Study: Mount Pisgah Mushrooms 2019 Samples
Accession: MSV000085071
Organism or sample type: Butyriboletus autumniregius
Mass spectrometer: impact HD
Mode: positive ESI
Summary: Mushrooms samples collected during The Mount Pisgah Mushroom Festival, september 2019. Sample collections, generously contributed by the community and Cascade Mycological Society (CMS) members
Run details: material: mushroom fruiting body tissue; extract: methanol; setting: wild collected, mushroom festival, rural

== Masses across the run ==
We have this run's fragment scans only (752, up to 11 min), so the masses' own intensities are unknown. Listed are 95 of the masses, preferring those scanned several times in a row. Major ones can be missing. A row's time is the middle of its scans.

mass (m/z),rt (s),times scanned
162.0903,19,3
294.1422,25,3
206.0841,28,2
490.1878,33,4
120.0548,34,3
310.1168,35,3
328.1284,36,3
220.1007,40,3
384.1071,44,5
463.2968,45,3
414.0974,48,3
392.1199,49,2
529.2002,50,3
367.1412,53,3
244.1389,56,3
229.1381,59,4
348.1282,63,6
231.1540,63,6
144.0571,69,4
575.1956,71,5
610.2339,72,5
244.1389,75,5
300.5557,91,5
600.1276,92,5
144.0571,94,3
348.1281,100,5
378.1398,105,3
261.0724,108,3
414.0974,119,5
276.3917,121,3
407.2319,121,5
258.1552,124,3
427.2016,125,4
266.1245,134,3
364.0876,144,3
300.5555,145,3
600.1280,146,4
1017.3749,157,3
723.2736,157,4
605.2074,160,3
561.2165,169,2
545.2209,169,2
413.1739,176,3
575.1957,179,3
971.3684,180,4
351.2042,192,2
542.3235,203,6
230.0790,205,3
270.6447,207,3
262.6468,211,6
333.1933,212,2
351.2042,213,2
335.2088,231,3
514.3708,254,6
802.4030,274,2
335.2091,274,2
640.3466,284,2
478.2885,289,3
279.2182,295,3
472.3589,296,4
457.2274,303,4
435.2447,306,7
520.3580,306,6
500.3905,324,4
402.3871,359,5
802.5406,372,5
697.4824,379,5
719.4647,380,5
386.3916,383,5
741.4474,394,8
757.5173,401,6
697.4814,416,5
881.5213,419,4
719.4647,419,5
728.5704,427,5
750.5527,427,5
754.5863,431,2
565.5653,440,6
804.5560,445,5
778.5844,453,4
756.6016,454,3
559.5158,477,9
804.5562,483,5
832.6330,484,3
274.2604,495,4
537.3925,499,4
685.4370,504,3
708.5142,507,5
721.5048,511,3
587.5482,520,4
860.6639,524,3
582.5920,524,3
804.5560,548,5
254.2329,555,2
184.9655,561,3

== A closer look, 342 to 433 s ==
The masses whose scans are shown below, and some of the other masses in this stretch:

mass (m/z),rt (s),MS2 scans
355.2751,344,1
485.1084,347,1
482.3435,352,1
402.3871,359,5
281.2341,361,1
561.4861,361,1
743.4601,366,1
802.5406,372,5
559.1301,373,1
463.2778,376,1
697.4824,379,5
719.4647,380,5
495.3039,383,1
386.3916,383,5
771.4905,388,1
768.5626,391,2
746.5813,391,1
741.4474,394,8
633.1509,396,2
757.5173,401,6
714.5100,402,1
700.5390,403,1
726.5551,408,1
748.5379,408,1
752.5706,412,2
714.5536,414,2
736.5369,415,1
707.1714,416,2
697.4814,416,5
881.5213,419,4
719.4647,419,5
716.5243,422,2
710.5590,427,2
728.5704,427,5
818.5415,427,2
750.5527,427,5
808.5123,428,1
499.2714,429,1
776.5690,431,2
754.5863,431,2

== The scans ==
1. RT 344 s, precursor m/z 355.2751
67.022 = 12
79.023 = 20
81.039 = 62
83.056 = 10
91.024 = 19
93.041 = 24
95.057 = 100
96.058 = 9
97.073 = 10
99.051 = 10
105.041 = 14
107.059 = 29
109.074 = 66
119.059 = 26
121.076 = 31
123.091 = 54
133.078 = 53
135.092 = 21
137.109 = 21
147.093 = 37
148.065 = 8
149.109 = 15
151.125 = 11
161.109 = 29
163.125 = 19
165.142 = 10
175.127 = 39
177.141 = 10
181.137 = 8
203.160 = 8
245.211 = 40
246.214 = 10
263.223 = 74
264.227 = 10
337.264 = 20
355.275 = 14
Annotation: Losses from the precursor: H2O to 337.264. By mass alone: 135.092 C8H11N2+, 123.091 C7H11N2+, 121.076 C7H9N2+. No formula scored well. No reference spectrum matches.

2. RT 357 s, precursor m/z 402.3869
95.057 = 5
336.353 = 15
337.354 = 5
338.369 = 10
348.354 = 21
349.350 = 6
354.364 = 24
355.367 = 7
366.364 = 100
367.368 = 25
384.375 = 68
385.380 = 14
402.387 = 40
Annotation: Losses from the precursor: H2O to 384.375, 2 H2O to 366.364, 3 H2O to 348.354, CH2O2 + H2O to 338.369. No formula scored well. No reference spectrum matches.

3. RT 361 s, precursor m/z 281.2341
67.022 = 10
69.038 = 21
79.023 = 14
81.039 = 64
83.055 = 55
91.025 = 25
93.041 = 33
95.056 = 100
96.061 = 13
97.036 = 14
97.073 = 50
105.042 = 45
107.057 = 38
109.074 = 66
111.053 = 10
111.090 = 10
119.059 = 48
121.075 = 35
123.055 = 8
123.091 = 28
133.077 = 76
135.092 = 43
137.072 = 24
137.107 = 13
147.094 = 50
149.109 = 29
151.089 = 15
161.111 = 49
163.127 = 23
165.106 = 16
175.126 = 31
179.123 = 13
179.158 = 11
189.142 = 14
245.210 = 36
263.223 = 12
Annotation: Losses from the precursor: H2O to 263.223. By mass alone: 137.107 C8H13N2+, 135.092 C8H11N2+, 123.091 C7H11N2+. No formula scored well. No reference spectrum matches.

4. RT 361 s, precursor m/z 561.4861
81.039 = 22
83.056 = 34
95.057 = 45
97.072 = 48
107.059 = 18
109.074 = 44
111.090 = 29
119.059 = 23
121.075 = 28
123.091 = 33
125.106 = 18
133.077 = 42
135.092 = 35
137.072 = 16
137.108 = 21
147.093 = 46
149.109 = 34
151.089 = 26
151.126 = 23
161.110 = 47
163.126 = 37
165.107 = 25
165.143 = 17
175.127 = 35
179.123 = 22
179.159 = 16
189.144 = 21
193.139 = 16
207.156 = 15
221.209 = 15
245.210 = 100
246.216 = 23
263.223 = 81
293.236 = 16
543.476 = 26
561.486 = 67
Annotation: Losses from the precursor: H2O to 543.476. By mass alone: 137.108 C8H13N2+, 135.092 C8H11N2+, 123.091 C7H11N2+, 121.075 C7H9N2+. No formula scored well. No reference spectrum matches.

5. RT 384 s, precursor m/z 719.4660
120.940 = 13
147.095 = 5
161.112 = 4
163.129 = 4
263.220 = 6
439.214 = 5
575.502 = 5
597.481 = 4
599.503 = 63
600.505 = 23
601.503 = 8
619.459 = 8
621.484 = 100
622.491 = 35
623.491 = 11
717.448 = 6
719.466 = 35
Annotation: Best ion formula, uncertain: C39H69NaO8P+.
Annotated peaks:
- 719.466 precursor
- 622.491 C39H67NaO4+•
- 621.484 C39H66NaO4+ loss of H3PO4
- 599.503 C37H68NaO4+ loss of C2HO4P

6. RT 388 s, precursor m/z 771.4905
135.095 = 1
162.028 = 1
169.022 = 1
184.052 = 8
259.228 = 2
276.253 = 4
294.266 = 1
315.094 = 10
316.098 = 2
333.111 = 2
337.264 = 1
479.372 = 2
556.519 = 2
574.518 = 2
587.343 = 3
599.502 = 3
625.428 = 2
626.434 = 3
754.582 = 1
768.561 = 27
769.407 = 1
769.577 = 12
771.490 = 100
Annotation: Best ion formula, uncertain: C43H73NaO8P+. Another ion of the same compound would help confirm this.

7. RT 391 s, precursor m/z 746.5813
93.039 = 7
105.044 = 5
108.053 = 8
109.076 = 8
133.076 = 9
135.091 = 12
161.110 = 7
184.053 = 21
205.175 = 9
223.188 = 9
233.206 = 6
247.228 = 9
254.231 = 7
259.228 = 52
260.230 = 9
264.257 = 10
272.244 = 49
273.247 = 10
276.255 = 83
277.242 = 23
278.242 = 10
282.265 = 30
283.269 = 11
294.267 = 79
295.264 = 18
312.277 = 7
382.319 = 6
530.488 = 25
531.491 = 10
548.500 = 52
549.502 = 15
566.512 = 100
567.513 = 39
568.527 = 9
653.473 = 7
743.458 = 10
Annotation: A weak lead: HexCer 35:1;O4, C41H79NO10, [M+H]+.

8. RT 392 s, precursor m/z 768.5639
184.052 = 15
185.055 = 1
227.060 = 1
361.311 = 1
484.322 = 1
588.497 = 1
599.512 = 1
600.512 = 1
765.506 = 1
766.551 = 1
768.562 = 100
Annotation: Comes out with scan 7, and together they fit one molecule, C41H79NO10, as [M+H]+ there and [M+Na]+ here. Without that clue: Best ion formula, uncertain: C43H78NO10+. This scan alone may not settle the call.
Annotated peaks:
- 768.562 precursor
- 600.512 C42H66NO+
- 588.497 C37H66NO4+ loss of C6H12O6
- 361.311 C24H41O2+
- 184.052 C12H8O2+•

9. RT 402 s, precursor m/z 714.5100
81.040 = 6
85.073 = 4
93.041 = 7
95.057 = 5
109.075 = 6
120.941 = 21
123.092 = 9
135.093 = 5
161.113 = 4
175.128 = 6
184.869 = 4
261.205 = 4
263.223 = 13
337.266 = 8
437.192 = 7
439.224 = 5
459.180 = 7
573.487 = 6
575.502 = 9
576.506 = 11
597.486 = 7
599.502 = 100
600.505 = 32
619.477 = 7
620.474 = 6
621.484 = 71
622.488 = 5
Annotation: Likely the lipid PE 34:3 (C39H72NO8P, [M+H]+). This scan alone may not settle the call.
Annotated peaks:
- 621.484 C34H70O7P+ loss of C5H3NO
- 575.502 C37H67O4+ loss of C2H6NO4P
- 573.487 C37H65O4+ loss of C2H8NO4P
- 263.223 C14H31O4+
- 261.205 C14H29O4+

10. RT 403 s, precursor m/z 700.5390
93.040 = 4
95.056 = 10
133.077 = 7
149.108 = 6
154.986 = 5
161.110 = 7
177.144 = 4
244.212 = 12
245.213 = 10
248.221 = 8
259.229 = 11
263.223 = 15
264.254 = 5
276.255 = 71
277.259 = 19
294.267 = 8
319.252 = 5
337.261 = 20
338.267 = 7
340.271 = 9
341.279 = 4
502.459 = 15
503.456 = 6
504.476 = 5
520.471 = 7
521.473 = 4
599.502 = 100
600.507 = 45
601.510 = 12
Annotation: Best ion formula, uncertain: C39H74NO9+.

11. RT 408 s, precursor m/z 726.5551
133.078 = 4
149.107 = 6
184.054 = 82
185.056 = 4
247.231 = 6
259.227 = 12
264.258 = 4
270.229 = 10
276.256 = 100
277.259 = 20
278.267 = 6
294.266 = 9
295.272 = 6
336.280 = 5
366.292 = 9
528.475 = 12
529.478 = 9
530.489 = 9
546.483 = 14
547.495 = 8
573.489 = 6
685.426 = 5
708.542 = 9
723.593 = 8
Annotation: Best ion formula, uncertain: C41H76NO9+. This scan alone may not settle the call.

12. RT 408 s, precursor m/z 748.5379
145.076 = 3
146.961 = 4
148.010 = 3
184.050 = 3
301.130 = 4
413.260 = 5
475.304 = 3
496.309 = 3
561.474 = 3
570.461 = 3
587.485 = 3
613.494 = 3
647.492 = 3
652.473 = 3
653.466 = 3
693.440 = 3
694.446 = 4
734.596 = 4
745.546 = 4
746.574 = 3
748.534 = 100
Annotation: Best ion formula, uncertain: C41H75NNaO9+. Another ion of the same compound would help confirm this.

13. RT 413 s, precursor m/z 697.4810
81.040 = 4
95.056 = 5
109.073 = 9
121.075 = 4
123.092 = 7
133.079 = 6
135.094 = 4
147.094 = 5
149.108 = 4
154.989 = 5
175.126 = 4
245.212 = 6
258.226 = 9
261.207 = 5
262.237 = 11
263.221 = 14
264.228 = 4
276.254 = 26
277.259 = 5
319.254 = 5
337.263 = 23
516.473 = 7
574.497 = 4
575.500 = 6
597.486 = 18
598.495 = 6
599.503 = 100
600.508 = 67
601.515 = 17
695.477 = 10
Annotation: Likely the lipid PA 36:4 (C39H69O8P, [M+H]+).
Annotated peaks:
- 600.508 C39H68O4+•
- 599.503 C39H67O4+ loss of H3PO4
- 597.486 C39H65O4+
- 263.221 C14H31O4+
- 261.207 C14H29O4+
- 245.212 C14H29O3+
- 154.989 C6H4O3P+

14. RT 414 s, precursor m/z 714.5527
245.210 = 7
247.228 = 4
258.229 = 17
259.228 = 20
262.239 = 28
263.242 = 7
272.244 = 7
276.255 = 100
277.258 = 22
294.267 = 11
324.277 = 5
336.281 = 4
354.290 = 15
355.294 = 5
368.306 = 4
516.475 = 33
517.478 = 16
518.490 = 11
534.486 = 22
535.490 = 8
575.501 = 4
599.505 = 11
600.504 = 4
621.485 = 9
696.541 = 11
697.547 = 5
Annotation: Best ion formula, uncertain: C40H76NO9+.

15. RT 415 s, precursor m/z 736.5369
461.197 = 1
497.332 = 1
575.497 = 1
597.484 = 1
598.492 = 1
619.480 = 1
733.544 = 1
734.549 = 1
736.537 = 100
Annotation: Best ion formula, uncertain: C40H75NNaO9+. Another ion of the same compound would help confirm this.

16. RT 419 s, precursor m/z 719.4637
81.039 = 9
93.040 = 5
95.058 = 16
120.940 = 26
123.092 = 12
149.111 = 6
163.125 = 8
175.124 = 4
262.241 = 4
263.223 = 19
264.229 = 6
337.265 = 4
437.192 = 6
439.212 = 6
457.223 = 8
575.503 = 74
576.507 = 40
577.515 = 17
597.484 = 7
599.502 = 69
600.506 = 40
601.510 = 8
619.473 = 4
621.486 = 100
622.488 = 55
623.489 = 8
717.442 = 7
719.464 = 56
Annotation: Appears at about the same time as scan 13, and the two masses fit one molecule, C39H69O8P, as [M+H]+ there and [M+Na]+ here. The ion is then C39H69NaO8P+.
Annotated peaks:
- 719.464 precursor
- 621.486 C39H66NaO4+ loss of H3PO4
- 599.502 C37H68NaO4+ loss of C2HO4P
- 597.484 C37H66NaO4+ loss of C2H3O4P

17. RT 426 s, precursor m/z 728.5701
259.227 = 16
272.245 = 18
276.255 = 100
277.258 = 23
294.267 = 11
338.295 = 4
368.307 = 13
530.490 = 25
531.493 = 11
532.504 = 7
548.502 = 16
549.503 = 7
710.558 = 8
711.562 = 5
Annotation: Best ion formula, uncertain: C41H78NO9+. This scan alone may not settle the call.

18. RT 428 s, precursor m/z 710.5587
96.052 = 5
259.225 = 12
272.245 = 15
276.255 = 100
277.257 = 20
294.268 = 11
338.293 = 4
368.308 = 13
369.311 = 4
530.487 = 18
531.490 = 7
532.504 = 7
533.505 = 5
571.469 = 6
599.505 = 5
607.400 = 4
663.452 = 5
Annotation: Best ion formula, uncertain: C41H76NO8+. This scan alone may not settle the call.

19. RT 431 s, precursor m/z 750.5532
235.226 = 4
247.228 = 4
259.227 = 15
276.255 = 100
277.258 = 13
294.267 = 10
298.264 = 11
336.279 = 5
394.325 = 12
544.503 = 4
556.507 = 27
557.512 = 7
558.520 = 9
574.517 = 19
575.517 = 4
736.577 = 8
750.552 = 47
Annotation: Best ion formula, uncertain: C41H77NNaO9+. This scan alone may not settle the call.

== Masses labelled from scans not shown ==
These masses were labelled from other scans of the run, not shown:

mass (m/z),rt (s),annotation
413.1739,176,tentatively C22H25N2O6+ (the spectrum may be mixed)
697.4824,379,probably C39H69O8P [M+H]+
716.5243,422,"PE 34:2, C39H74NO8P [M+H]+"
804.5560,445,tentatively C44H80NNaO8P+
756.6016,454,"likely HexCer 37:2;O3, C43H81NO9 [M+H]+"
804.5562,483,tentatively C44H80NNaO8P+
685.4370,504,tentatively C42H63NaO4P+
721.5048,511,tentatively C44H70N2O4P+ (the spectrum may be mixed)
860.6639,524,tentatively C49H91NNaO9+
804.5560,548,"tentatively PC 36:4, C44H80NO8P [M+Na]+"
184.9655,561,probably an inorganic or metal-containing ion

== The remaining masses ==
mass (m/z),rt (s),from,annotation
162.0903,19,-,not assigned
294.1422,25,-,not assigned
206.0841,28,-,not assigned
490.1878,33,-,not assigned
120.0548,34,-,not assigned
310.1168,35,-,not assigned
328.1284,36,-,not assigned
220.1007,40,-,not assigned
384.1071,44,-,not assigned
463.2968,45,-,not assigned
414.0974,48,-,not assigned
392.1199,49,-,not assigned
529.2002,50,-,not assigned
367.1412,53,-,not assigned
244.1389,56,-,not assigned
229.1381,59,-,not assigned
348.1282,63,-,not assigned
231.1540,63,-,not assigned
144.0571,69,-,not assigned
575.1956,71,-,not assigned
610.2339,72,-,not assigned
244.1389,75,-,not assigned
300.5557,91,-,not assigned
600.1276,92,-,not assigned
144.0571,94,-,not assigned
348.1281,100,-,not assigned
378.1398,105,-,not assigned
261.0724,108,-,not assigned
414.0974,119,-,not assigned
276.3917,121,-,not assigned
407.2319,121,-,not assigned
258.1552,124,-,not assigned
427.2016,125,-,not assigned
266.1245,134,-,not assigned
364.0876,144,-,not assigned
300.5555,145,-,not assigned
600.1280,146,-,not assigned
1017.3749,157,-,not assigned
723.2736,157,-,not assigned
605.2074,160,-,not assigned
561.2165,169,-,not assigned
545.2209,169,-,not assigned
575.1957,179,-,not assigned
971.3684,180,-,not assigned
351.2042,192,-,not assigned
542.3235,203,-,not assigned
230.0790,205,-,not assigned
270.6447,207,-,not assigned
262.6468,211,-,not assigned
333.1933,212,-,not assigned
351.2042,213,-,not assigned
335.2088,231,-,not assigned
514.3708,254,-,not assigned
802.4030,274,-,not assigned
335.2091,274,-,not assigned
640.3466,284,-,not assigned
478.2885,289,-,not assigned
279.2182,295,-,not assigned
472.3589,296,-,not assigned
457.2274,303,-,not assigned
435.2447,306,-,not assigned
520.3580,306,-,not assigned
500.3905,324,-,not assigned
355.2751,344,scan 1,not assigned
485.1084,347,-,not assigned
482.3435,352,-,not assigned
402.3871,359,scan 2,not assigned
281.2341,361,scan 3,not assigned
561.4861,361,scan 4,not assigned
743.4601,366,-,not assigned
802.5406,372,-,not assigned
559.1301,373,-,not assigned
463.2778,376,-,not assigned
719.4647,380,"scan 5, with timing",probably [M+Na]+ of the molecule that gives 697.4824 (C39H69O8P)
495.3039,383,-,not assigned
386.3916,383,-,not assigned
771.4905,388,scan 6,tentatively C43H73NaO8P+
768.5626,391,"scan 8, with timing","tentatively C43H78NO10+, though it may just be [M+Na]+ of the molecule that gives 746.5813 (tentatively HexCer 35:1;O4)"
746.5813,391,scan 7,"tentatively HexCer 35:1;O4, C41H79NO10 [M+H]+"
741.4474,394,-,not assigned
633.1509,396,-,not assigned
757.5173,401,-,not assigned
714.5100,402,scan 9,"likely PE 34:3, C39H72NO8P [M+H]+"
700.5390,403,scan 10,tentatively C39H74NO9+
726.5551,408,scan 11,tentatively C41H76NO9+
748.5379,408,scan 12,tentatively C41H75NNaO9+
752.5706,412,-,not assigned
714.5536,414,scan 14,tentatively C40H76NO9+
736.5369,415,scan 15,tentatively C40H75NNaO9+
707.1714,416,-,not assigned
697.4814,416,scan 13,"likely PA 36:4, C39H69O8P [M+H]+"
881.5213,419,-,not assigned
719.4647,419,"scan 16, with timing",probably [M+Na]+ of the molecule that gives 697.4814 (likely PA 36:4)
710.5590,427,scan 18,tentatively C41H76NO8+
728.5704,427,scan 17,tentatively C41H78NO9+
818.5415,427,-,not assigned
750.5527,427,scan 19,tentatively C41H77NNaO9+
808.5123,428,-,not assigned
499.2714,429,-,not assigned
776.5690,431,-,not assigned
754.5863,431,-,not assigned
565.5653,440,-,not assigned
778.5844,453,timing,probably [M+Na]+ of the molecule that gives 756.6016 (likely HexCer 37:2;O3)
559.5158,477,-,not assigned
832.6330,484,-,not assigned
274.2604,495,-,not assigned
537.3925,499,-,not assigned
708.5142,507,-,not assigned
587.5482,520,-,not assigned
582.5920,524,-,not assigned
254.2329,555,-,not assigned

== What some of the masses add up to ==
- At 379 s, 2 masses probably come from one molecule, C39H69O8P: 697.4824 [M+H]+ and 719.4647 [M+Na]+.
- At 416 s, 2 masses probably come from one molecule, likely PA 36:4 (C39H69O8P): 697.4814 [M+H]+ and 719.4647 [M+Na]+.
- At 454 s, 2 masses probably come from one molecule, likely HexCer 37:2;O3 (C43H81NO9): 756.6016 [M+H]+ and 778.5844 [M+Na]+.